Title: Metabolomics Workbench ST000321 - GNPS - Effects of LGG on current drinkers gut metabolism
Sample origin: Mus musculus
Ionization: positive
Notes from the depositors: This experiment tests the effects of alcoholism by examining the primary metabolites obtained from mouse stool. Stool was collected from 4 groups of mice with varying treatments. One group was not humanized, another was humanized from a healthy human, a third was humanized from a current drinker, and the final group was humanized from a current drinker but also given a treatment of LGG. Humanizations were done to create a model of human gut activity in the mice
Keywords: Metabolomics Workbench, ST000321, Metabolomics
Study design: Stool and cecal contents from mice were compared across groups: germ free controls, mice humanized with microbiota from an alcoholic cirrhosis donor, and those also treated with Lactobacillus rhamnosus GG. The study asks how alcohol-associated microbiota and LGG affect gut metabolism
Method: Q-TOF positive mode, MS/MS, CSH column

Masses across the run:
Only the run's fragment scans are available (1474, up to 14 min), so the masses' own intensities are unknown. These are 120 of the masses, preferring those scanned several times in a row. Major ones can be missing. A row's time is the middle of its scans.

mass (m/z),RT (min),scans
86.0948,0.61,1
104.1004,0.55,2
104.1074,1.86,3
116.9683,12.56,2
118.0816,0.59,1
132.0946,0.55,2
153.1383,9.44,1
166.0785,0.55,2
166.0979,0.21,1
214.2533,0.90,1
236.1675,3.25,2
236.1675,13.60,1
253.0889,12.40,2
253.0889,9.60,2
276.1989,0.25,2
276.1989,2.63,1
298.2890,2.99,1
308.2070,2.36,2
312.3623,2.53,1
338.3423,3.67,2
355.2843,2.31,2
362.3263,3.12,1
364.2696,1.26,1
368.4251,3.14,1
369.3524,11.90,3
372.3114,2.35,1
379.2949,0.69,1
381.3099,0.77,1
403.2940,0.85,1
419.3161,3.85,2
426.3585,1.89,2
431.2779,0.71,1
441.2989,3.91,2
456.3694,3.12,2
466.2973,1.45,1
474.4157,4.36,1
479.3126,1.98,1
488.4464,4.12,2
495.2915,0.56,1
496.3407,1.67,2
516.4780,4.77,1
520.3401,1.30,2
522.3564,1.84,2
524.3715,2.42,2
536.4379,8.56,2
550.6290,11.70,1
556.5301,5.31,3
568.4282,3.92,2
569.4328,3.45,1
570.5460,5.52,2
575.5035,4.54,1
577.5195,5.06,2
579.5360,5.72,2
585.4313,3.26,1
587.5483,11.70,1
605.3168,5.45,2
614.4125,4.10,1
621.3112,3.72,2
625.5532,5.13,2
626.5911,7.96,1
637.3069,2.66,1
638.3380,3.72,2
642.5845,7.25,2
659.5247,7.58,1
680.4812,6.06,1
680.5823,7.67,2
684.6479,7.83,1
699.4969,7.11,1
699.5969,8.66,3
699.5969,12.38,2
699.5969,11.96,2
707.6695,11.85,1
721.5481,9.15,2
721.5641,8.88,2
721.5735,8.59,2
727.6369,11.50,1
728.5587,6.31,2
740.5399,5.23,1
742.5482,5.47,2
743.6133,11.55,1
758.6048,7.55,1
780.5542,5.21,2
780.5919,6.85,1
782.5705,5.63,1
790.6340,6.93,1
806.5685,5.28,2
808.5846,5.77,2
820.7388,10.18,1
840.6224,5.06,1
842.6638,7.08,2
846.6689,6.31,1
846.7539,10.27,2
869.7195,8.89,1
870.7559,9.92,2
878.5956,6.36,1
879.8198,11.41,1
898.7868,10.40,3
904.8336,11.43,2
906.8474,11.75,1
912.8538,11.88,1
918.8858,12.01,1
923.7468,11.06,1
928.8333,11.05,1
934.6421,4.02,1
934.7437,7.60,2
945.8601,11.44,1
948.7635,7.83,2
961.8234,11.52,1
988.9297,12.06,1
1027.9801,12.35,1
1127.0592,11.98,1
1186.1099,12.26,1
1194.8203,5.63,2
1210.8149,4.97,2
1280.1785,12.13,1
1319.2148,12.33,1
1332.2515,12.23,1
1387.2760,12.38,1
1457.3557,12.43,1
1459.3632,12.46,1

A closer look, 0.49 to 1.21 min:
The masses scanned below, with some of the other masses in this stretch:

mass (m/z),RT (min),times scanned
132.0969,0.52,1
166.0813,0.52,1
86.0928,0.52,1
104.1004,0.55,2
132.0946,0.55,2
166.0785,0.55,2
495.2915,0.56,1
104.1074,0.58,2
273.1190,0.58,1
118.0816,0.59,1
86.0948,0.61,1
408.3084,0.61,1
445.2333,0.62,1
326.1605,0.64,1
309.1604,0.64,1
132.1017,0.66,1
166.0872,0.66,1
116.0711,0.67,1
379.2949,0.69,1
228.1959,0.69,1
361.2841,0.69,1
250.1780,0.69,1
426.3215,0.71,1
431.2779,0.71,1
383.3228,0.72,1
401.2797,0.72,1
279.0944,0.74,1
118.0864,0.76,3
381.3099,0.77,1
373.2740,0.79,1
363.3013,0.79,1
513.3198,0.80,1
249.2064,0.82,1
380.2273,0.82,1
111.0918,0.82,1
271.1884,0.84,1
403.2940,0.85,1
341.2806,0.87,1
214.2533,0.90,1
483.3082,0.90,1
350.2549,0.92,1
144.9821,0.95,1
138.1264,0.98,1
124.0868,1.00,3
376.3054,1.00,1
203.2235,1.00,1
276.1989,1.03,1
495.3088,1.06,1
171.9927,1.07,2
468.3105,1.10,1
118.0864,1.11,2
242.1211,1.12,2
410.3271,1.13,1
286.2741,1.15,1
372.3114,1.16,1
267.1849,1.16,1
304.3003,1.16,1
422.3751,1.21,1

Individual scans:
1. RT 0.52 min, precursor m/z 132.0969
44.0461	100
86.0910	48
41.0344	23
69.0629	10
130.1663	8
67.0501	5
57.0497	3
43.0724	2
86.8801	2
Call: Precursor loses CH2O2 to 86.0910, C3H9NO2 to 41.0344.

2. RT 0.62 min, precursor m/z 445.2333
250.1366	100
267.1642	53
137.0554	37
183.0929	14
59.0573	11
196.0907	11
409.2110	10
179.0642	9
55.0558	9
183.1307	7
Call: Ion formula C24H33N2O6+; adduct and structure open. A better scan would help confirm this.

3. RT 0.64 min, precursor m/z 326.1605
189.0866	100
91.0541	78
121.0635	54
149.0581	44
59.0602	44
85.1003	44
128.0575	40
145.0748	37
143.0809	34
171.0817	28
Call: Tentative composition C16H24NO6+. A better scan would help confirm this.

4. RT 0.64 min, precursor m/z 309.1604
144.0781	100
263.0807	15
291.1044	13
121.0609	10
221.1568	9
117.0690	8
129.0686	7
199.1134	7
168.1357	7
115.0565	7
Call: Ion C19H21N2O2+, likely [M+H]+ of C19H20N2O2; structure open. Much of the strong signal is not assigned to this ion.

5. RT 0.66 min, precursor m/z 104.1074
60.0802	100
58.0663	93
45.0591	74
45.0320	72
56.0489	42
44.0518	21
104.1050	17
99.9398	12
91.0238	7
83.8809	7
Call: Tentative composition C5H14NO+. This spectrum alone may not be enough to confirm it.

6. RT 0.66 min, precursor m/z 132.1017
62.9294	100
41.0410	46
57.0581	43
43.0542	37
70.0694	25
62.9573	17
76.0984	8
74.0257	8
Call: Ion C6H14NO2+, likely [M+H]+ of C6H13NO2; structure open. Much of the strong signal is not assigned to this ion.

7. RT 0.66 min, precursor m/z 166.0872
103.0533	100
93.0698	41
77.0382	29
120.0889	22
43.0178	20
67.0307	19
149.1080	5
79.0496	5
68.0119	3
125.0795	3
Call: Ion formula C9H12NO2+; adduct and structure open. Estimated probability 0.94.
Annotated peaks: 103.0533 C8H7+ (loss of CH5NO2); 93.0698 C7H9+ (loss of C2H3NO2); 77.0382 C6H5+ (loss of C3H7NO2); 43.0178 C2H3O+

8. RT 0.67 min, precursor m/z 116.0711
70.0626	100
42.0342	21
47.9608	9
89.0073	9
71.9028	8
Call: Ion C5H10NO2+, likely [M+H]+ of C5H9NO2; structure open.

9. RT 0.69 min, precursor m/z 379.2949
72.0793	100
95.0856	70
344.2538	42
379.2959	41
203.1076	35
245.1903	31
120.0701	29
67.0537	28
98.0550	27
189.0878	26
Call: By mass alone: 95.0856 C7H11+, 67.0537 C5H7+.

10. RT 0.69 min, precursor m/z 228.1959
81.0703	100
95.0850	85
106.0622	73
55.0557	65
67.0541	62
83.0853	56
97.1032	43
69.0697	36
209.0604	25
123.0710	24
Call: Ion formula C13H26NO2+; adduct and structure open. A better scan would help confirm this. Estimated probability 0.98.
Annotated peaks: 95.0850 C7H11+; 83.0853 C6H11+; 81.0703 C6H9+; 69.0697 C5H9+; 67.0541 C5H7+

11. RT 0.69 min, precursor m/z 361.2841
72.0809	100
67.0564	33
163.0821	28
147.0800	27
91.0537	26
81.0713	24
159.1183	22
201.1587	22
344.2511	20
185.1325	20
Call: Tentative composition C22H37N2O2+. A better scan would help confirm this.

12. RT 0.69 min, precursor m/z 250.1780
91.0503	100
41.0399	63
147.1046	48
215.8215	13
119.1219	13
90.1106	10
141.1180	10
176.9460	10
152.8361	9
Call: Ion formula C13H25NNaO2+; adduct and structure open. Another ion of the same compound would help confirm this. Much of the strong signal is not assigned to this ion.

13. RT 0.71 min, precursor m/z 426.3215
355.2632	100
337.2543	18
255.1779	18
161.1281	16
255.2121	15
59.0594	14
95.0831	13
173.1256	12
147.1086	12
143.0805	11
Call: [M+NH4]+ of C24H40O5; best candidate, uncertain: Muricholic acid, CC(CCC(=O)O)C1CCC2C3C(O)C(O)C4CC(O)CCC4(C)C3CCC12C. Much of the strong signal is not assigned to this ion.

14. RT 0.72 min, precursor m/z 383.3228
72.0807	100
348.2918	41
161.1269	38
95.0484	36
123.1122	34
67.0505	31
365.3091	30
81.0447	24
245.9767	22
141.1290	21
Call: By mass alone: 81.0447 C4H5N2+, 72.0807 C4H10N+.

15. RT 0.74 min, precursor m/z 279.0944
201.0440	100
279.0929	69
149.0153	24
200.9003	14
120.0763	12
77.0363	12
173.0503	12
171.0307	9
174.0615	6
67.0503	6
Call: Ion formula C18H16OP+; adduct and structure open. Much of the strong signal is not assigned to this ion.

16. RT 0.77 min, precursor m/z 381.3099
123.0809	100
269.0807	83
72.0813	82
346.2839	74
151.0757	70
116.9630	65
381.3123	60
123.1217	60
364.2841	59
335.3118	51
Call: By mass alone: 151.0757 C9H11O2+, 123.0809 C8H11O+, 72.0813 C4H10N+.

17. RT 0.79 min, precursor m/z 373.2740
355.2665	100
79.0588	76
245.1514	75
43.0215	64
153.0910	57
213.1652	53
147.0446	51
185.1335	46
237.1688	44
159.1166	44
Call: Tentative composition C24H37O3+. Much of the strong signal is not assigned to this ion.

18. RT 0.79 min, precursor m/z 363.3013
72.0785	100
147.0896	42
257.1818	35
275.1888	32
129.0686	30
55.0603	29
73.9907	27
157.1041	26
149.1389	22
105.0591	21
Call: By mass alone: 149.1389 C5H17N4O+.

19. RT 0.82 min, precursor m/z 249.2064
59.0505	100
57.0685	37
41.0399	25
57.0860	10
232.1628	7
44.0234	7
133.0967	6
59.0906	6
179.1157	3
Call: Tentative composition C13H29O4+. A better scan would help confirm this.

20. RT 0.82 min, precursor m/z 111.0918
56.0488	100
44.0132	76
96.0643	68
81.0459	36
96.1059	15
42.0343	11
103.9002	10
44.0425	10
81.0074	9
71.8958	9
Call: Ion formula C6H11N2+; adduct and structure open. Much of the strong signal is not assigned to this ion.

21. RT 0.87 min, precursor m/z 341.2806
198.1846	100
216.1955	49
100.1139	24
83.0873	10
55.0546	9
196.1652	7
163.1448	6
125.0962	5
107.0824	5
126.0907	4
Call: C19H36N2O3, seen as [M+H]+. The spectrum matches CUDA (internal standard), O=C(O)CCCCCCCCCCCNC(=O)NC1CCCCC1 (MSI level 2). Chain isomers are possible. (Lipids and lipid-like molecules / Fatty Acyls).
Annotated peaks: 216.1955 C12H26NO2+; 198.1846 C12H24NO+; 55.0546 C4H7+

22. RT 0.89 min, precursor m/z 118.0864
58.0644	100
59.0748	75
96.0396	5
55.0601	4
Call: Ion formula C5H12NO2+; adduct and structure open. Estimated probability 1.00. Likely class: Carboxylic acids and derivatives.
Annotated peaks: 58.0644 C3H8N+ (loss of C2H4O2)

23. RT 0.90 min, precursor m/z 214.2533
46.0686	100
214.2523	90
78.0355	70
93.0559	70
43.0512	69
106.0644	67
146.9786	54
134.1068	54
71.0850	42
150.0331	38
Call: Ion formula C14H32N+; adduct and structure open. Much of the strong signal is not assigned to this ion.

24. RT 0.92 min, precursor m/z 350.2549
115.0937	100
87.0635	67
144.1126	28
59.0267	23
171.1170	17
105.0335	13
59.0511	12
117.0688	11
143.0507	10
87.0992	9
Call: By mass alone: 171.1170 C13H15+, 144.1126 C6H14N3O+.

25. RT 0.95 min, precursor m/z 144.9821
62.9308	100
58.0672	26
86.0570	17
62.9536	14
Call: Tentative composition C2H7ClO3P+. Much of the strong signal is not assigned to this ion.

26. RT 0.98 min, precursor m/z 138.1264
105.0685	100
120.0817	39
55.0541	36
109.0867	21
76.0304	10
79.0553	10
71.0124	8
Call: By mass alone: 55.0541 C4H7+.

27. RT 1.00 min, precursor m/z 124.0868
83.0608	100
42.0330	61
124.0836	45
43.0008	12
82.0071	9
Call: Ion formula C6H10N3+; adduct and structure open. Estimated probability 1.00. Likely class: Organonitrogen compounds.
Annotated peaks: 83.0608 C4H7N2+ (loss of C2H3N); 42.0330 C2H4N+ (loss of C4H6N2)

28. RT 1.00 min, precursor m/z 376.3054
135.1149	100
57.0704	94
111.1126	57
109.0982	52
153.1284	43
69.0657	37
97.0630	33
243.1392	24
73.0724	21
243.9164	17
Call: Tentative composition C20H42NO5+. Much of the strong signal is not assigned to this ion.

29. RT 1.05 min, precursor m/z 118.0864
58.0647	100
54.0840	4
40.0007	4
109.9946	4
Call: Ion formula C5H12NO2+; adduct and structure open. Estimated probability 0.99.
Annotated peaks: 58.0647 C3H8N+ (loss of C2H4O2)

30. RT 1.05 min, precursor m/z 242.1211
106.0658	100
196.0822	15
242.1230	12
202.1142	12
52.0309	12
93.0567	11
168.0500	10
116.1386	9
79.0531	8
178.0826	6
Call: Ion C12H20NO2S+, likely [M+H]+ of C12H19NO2S; structure open. A better scan would help confirm this. Estimated probability 0.90.
Annotated peaks: 242.1230 C12H20NO2S+ (precursor); 106.0658 C7H8N+; 93.0567 C6H7N+•; 79.0531 C6H7+

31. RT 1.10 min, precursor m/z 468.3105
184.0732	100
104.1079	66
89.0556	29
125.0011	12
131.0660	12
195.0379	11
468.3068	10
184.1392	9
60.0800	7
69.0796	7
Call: Lipid: LPC 14:0 (C22H46NO7P, [M+H]+). Branching and the place of the chain on the backbone are not determined.
Annotated peaks: 468.3068 C22H47NO7P+ (precursor); 184.0732 C5H15NO4P+; 60.0800 C3H10N+

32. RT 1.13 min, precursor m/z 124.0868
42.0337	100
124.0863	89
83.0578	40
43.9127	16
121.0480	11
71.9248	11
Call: Ion formula C6H10N3+; adduct and structure open. Estimated probability 0.96. Likely class: Organonitrogen compounds.
Annotated peaks: 124.0863 C6H10N3+ (precursor); 42.0337 C2H4N+ (loss of C4H6N2)

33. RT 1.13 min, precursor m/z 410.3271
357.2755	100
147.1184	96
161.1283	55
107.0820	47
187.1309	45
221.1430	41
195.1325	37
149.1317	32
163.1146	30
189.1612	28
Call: Ion formula C24H44NO4+; adduct and structure open. Much of the strong signal is not assigned to this ion.

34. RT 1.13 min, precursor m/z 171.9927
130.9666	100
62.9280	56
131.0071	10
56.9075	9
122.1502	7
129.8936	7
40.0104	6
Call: Likely inorganic or metal-containing ion. A better scan would help confirm this. Estimated probability 0.78.

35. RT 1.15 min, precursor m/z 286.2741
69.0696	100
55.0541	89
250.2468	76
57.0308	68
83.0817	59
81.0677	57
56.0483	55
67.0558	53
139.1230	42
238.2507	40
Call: Ion formula C17H36NO2+; adduct and structure open. Much of the strong signal is not assigned to this ion.

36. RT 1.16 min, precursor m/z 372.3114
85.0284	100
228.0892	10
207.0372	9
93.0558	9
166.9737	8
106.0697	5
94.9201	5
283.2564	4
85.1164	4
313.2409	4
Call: Ion formula C21H42NO4+; adduct and structure open. Estimated probability 0.98. Likely class: Fatty Acyls.
Annotated peaks: 85.0284 C4H5O2+

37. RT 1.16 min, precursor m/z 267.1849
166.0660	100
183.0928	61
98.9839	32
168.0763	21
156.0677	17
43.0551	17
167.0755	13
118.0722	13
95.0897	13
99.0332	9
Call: Unknown.

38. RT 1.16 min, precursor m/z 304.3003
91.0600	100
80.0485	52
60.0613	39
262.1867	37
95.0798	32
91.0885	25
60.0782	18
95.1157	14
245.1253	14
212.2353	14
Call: Tentative composition C21H38N+. Much of the strong signal is not assigned to this ion.

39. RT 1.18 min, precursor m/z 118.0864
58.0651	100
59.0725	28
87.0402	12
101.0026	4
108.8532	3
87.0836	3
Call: Ion formula C5H12NO2+; adduct and structure open. Estimated probability 1.00.
Annotated peaks: 58.0651 C3H8N+ (loss of C2H4O2)

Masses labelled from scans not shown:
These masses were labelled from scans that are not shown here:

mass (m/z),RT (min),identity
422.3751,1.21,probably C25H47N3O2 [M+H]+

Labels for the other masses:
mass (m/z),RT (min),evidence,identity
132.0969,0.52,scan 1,unlabelled
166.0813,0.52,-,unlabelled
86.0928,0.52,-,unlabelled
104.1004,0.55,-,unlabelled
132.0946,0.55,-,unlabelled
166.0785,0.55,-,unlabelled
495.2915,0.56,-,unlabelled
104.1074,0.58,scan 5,tentatively C5H14NO+
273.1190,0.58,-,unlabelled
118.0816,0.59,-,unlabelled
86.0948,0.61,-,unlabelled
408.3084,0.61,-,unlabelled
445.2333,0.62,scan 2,probably C24H33N2O6+
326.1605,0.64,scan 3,tentatively C16H24NO6+
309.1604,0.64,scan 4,probably C19H20N2O2 [M+H]+ (the spectrum may be mixed)
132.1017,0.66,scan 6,probably C6H13NO2 [M+H]+ (the spectrum may be mixed)
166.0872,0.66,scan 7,C9H12NO2+
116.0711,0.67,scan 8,probably C5H9NO2 [M+H]+
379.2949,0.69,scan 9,unlabelled
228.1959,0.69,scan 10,probably C13H26NO2+
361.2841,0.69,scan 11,tentatively C22H37N2O2+
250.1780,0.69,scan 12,probably C13H25NNaO2+ (the spectrum may be mixed)
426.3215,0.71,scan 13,"tentatively Muricholic acid, C24H40O5 [M+NH4]+ (the spectrum may be mixed)"
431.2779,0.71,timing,probably [M+Na]+ of the molecule that gives 426.3215 (tentatively Muricholic acid)
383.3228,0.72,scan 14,unlabelled
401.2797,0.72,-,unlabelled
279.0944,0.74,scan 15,probably C18H16OP+ (the spectrum may be mixed)
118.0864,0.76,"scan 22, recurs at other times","C5H12NO2+ (perhaps background, or a peak's tail)"
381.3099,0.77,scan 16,unlabelled
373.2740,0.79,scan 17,tentatively C24H37O3+ (the spectrum may be mixed)
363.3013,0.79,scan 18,unlabelled
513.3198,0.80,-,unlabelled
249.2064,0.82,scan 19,tentatively C13H29O4+
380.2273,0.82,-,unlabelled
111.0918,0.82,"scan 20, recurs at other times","probably C6H11N2+ (the spectrum may be mixed) (perhaps background, or a peak's tail)"
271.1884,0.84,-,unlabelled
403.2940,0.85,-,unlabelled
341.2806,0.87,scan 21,"putatively CUDA (internal standard) or an isomer, C19H36N2O3 [M+H]+, often an added standard"
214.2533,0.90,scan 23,probably C14H32N+ (the spectrum may be mixed)
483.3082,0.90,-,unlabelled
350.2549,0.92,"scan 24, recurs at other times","unlabelled (perhaps background, or a peak's tail)"
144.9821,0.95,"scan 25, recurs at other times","tentatively C2H7ClO3P+ (the spectrum may be mixed) (perhaps background, or a peak's tail)"
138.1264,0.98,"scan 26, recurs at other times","unlabelled (perhaps background, or a peak's tail)"
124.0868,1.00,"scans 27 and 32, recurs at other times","C6H10N3+ (perhaps background, or a peak's tail)"
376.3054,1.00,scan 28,tentatively C20H42NO5+ (the spectrum may be mixed)
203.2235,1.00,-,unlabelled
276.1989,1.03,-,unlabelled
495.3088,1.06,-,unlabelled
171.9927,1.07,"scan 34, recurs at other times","probably an inorganic or metal-containing ion (perhaps background, or a peak's tail)"
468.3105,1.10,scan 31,"LPC 14:0, C22H46NO7P [M+H]+"
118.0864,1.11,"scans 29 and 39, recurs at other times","C5H12NO2+ (perhaps background, or a peak's tail)"
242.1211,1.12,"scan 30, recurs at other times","probably C12H19NO2S [M+H]+ (perhaps background, or a peak's tail)"
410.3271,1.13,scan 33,probably C24H44NO4+ (the spectrum may be mixed)
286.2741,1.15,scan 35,probably C17H36NO2+ (the spectrum may be mixed)
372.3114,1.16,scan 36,C21H42NO4+
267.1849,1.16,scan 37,unlabelled
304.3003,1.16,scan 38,tentatively C21H38N+ (the spectrum may be mixed)

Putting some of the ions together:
- At 0.71 min, 2 masses probably come from one molecule, tentatively Muricholic acid (C24H40O5): 426.3215 [M+NH4]+ and 431.2779 [M+Na]+.